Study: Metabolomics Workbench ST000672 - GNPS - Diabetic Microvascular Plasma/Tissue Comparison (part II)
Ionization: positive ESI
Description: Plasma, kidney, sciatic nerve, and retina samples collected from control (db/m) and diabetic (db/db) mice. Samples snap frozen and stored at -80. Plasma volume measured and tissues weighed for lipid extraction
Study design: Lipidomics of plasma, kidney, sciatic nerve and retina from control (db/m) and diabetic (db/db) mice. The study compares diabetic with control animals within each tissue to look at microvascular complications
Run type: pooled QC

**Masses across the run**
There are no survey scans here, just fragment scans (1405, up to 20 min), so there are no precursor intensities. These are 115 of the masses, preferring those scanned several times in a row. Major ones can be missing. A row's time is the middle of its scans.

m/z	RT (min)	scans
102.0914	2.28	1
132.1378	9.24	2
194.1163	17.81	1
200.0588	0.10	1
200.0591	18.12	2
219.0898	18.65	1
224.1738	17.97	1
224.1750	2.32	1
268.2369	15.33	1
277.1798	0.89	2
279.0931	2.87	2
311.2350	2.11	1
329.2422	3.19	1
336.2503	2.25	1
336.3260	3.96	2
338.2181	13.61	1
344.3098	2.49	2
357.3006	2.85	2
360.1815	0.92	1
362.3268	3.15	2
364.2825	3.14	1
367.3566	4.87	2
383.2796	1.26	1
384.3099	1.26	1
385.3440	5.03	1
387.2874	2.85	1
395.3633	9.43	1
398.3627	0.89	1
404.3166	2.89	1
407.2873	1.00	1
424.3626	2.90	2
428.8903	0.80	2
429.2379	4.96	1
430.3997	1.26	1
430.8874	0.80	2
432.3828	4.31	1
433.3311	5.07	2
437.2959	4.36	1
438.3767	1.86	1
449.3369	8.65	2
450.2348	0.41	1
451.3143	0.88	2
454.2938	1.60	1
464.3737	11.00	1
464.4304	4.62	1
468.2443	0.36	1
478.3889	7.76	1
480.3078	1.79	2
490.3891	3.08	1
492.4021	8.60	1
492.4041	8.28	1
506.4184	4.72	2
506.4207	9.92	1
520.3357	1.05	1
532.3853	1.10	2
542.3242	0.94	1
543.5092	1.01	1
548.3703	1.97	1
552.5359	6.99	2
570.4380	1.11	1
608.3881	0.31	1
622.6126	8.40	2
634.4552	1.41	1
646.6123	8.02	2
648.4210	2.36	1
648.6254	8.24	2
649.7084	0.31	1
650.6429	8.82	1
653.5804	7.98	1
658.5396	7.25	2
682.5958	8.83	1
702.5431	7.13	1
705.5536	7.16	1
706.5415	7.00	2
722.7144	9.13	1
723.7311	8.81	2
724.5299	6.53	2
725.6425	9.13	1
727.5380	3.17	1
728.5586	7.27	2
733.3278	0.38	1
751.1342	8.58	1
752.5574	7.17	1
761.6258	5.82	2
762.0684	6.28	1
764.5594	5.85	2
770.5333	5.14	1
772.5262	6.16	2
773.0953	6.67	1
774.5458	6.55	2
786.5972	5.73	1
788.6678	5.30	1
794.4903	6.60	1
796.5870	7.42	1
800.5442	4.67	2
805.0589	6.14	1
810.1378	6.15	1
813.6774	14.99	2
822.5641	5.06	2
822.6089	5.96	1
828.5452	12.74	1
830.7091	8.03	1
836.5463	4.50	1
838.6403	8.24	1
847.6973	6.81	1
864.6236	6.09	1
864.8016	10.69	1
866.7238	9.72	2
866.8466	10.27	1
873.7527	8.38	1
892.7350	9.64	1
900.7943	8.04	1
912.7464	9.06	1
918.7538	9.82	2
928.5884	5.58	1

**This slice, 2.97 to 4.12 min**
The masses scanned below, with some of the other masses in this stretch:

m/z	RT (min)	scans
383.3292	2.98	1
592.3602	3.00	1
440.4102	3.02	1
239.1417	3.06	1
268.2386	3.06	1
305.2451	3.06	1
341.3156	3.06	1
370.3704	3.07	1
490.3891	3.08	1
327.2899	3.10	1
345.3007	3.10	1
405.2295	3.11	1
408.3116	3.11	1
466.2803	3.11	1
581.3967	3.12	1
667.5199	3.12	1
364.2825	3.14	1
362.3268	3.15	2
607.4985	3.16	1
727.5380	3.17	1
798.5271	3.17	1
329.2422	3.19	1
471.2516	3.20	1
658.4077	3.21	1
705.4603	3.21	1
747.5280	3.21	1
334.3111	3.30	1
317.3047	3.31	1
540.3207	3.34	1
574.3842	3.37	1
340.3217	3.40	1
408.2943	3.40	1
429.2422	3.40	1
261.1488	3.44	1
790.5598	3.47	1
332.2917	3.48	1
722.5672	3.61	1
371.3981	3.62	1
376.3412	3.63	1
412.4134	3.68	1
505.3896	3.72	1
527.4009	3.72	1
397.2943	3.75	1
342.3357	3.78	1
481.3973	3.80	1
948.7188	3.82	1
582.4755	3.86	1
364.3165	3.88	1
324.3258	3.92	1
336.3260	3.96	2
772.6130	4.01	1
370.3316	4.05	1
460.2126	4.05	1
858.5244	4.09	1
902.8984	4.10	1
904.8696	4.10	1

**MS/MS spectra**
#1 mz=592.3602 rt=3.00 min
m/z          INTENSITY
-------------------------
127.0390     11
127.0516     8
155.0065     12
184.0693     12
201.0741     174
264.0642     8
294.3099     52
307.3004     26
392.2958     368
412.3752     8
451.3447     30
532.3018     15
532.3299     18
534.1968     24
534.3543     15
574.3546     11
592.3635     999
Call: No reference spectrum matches. Formula candidates: C31H50N3O8+ 0.14.

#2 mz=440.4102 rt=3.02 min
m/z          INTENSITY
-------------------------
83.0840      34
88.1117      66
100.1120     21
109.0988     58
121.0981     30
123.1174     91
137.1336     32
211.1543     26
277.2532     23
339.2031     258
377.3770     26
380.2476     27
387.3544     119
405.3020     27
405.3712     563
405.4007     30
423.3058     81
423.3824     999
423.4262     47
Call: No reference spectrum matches. Formula candidates: C27H54NO3+ 0.90. Assuming C27H54NO3+: fragment formulas: 423.3824 C27H51O3+, 405.3712 C27H49O2+, 123.1174 C9H15+. Losses from the precursor: NH3 to 423.3824, H2O + NH3 to 405.3712.

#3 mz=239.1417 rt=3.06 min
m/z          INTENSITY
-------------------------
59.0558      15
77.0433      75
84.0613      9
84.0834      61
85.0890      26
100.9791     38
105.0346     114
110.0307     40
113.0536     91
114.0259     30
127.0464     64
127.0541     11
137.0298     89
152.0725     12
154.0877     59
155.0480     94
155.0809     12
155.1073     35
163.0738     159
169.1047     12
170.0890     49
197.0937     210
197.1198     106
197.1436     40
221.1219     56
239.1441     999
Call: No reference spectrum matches. No formula scored well. Losses from the precursor: C3H6 to 197.0937. Fragments with one fitting formula: 127.0541 C10H7+.

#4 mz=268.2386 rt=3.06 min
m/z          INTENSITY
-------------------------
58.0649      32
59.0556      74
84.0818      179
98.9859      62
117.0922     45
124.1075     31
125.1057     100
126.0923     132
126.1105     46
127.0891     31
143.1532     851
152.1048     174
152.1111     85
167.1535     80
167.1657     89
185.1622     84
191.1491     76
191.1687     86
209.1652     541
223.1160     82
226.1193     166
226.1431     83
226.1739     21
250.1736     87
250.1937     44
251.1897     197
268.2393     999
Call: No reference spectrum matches. No formula scored well. Losses from the precursor: C3H9N to 209.1652. Fragments with one fitting formula: 167.1535 C10H19N2+, 126.0923 C7H12NO+.

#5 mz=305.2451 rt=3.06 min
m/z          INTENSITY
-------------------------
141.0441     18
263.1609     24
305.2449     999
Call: Composition C18H34NaO2+; not identified further. This ion alone may not settle the call.

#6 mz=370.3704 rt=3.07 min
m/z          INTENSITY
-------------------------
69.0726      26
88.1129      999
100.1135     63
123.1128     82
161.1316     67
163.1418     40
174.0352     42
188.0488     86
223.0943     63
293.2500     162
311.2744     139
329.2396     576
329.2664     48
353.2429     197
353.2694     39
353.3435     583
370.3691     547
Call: Ion formula probably C23H48NO2+. This scan alone may not settle the call.

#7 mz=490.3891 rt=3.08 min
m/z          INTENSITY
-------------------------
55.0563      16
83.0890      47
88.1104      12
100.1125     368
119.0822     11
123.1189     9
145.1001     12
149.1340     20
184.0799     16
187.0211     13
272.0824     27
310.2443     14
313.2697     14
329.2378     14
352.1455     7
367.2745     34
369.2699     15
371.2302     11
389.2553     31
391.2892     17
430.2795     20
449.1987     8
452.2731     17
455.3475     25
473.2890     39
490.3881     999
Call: Ion formula probably C30H52NO4+.

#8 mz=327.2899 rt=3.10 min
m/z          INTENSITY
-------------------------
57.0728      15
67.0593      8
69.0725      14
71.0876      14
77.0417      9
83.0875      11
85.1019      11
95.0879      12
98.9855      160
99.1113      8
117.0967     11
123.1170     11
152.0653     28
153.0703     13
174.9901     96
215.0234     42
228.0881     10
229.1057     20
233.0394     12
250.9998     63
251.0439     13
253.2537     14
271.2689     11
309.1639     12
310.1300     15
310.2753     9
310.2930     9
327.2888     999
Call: Ion formula probably C20H39O3+. This scan alone may not settle the call.

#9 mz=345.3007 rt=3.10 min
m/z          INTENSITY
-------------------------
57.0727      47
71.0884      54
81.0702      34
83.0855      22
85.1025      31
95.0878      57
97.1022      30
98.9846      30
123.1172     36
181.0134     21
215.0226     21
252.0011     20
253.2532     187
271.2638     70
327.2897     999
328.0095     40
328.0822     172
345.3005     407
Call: Tentatively the lipid MG 17:0 (C20H40O4, [M+H]+).

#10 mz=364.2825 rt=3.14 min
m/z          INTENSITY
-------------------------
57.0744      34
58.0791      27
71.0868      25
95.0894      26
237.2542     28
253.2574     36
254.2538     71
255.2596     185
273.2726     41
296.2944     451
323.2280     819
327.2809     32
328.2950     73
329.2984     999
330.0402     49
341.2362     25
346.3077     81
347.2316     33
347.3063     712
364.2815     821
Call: Ion formula probably C20H39NNaO3+. This ion alone may not settle the call. Some main peaks are unassigned, so the spectrum may be mixed.

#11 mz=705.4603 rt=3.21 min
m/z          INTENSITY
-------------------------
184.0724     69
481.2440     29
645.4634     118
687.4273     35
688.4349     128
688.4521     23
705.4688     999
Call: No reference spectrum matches. Formula candidates: C41H61N4O6+ 0.17. Losses from the precursor: NH3 to 688.4349.

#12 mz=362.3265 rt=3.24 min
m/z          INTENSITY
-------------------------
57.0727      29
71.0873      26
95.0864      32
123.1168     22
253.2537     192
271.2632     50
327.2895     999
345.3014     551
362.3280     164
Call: Elutes with scan 9, and together they fit one molecule, C20H40O4, as [M+H]+ there and [M+NH4]+ here. Likely the lipid MG 17:0 (C20H40O4, [M+NH4]+).

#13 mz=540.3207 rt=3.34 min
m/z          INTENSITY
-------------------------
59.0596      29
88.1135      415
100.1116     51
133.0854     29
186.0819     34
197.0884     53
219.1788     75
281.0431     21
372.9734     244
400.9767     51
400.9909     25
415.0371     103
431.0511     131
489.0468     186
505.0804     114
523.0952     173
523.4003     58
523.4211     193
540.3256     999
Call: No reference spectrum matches. No formula scored well. Fragments with one fitting formula: 100.1116 C6H14N+, 59.0596 C2H7N2+.

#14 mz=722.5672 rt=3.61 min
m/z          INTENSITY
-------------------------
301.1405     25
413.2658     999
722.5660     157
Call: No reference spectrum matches. Formula candidates: C39H81NO8P+ 0.33.

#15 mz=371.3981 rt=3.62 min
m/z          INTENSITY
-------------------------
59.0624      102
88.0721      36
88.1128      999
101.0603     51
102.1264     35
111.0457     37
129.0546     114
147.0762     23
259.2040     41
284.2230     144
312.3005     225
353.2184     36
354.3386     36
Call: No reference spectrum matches. No formula scored well. Fragments with one fitting formula: 101.0603 C5H9O2+, 88.1128 C5H14N+.

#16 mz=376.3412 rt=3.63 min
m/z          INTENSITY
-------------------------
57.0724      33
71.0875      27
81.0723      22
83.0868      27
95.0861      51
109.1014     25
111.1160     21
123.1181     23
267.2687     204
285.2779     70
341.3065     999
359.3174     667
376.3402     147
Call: Assigned product ions: 359.3174 C21H43O4+, 341.3065 C21H41O3+, 285.2779 C18H37O2+, 267.2687 C18H35O+. Likely formula C21H42O4 ([M+NH4]+, ion C21H46NO4+). Class: Glycerolipids.

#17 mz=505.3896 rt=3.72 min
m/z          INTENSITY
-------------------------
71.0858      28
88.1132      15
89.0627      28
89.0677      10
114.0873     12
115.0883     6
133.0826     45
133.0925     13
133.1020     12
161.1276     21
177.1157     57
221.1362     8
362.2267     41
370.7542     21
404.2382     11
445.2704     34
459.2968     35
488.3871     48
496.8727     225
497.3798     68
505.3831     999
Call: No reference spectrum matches. No formula scored well. Fragments with one fitting formula: 133.1020 C10H13+, 71.0858 C5H11+.

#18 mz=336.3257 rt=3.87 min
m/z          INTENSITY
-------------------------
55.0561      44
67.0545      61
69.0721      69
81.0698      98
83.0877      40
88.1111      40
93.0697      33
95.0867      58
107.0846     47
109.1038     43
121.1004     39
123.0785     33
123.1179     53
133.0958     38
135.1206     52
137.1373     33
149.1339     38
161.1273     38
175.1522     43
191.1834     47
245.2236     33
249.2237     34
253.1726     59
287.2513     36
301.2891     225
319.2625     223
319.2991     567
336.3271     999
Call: Composition C22H42NO+; not identified further.

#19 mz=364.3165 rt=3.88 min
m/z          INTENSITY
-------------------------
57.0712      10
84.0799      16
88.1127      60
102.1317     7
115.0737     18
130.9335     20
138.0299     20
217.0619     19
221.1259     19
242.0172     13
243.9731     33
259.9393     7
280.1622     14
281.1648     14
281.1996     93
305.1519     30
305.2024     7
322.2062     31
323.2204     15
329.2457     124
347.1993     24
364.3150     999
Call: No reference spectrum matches. No formula scored well. Fragments with one fitting formula: 88.1127 C5H14N+, 84.0799 C5H10N+.

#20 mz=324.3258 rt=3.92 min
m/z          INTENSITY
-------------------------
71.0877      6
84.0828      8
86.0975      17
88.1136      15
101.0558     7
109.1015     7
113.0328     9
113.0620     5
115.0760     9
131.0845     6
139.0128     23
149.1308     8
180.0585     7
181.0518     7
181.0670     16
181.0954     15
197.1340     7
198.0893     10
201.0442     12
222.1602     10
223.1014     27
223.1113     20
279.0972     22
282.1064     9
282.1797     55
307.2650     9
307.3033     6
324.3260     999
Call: Ion formula probably C21H42NO+. This ion alone may not settle the call.

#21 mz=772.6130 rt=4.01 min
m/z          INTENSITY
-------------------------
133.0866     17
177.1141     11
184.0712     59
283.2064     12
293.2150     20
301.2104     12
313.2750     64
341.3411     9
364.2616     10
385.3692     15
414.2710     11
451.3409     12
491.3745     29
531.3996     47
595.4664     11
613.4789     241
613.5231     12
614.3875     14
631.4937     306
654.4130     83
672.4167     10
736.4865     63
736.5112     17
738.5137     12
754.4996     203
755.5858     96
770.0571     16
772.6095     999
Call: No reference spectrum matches. No formula scored well. Losses from the precursor: NH3 to 755.5858. Fragments with one fitting formula: 133.0866 C6H13O3+.

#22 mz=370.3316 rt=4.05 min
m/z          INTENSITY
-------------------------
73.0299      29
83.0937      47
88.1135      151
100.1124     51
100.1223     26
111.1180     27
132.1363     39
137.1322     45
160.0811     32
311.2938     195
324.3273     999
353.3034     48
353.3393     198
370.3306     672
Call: Peaks explained: 324.3273 C21H42NO+, 311.2938 C20H39O2+, 100.1124 C6H14N+. Likely formula C22H43NO3 ([M+H]+, ion C22H44NO3+).

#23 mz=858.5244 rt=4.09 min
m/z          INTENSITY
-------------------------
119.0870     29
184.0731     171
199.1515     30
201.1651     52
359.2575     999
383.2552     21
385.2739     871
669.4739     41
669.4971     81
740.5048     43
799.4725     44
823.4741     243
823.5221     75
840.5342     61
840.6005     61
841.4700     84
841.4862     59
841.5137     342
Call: Fragment formulas: 359.2575 C23H35O3+, 184.0731 C5H15NO4P+. Ion formula probably C48H77NO10P+.

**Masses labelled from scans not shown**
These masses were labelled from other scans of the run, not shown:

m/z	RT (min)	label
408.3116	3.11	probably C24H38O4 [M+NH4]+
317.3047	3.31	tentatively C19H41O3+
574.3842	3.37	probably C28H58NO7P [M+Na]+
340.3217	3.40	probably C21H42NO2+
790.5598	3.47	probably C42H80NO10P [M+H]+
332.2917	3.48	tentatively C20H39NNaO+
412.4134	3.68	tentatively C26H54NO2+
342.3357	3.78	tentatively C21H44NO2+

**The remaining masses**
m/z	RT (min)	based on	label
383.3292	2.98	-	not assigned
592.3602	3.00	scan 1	not assigned
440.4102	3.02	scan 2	not assigned
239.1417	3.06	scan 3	not assigned
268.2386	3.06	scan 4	not assigned
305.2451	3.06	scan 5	probably C18H34NaO2+
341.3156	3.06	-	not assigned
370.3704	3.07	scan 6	tentatively C23H48NO2+
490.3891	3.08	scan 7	tentatively C30H52NO4+
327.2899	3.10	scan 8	tentatively C20H39O3+
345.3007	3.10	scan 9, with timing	probably [M+H]+ of the molecule that gives 362.3268 (likely MG 17:0)
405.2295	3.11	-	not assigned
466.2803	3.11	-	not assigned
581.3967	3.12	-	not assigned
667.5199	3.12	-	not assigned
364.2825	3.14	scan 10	tentatively C20H39NNaO3+ (the spectrum may be mixed)
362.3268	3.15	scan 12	likely MG 17:0, C20H40O4 [M+NH4]+
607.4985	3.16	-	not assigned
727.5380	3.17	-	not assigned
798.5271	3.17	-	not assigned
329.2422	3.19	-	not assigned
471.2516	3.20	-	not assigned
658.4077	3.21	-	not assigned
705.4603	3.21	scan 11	not assigned
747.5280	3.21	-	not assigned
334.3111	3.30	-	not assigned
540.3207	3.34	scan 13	not assigned
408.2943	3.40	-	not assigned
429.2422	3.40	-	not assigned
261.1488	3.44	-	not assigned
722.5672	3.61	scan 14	not assigned
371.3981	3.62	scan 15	not assigned
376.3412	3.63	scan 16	probably C21H42O4 [M+NH4]+
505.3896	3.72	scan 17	not assigned
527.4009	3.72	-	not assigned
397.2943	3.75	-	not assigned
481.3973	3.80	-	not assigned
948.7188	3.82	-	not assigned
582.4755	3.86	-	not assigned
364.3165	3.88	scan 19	not assigned
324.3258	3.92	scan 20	tentatively C21H42NO+
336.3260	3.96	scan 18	C22H42NO+
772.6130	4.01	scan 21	not assigned
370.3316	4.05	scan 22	probably C22H43NO3 [M+H]+
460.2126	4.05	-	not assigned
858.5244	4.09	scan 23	tentatively C48H77NO10P+
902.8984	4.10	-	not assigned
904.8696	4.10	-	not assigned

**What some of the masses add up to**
- At 3.15 min, 2 masses probably come from one molecule, likely MG 17:0 (C20H40O4): 362.3268 [M+NH4]+ and 345.3007 [M+H]+.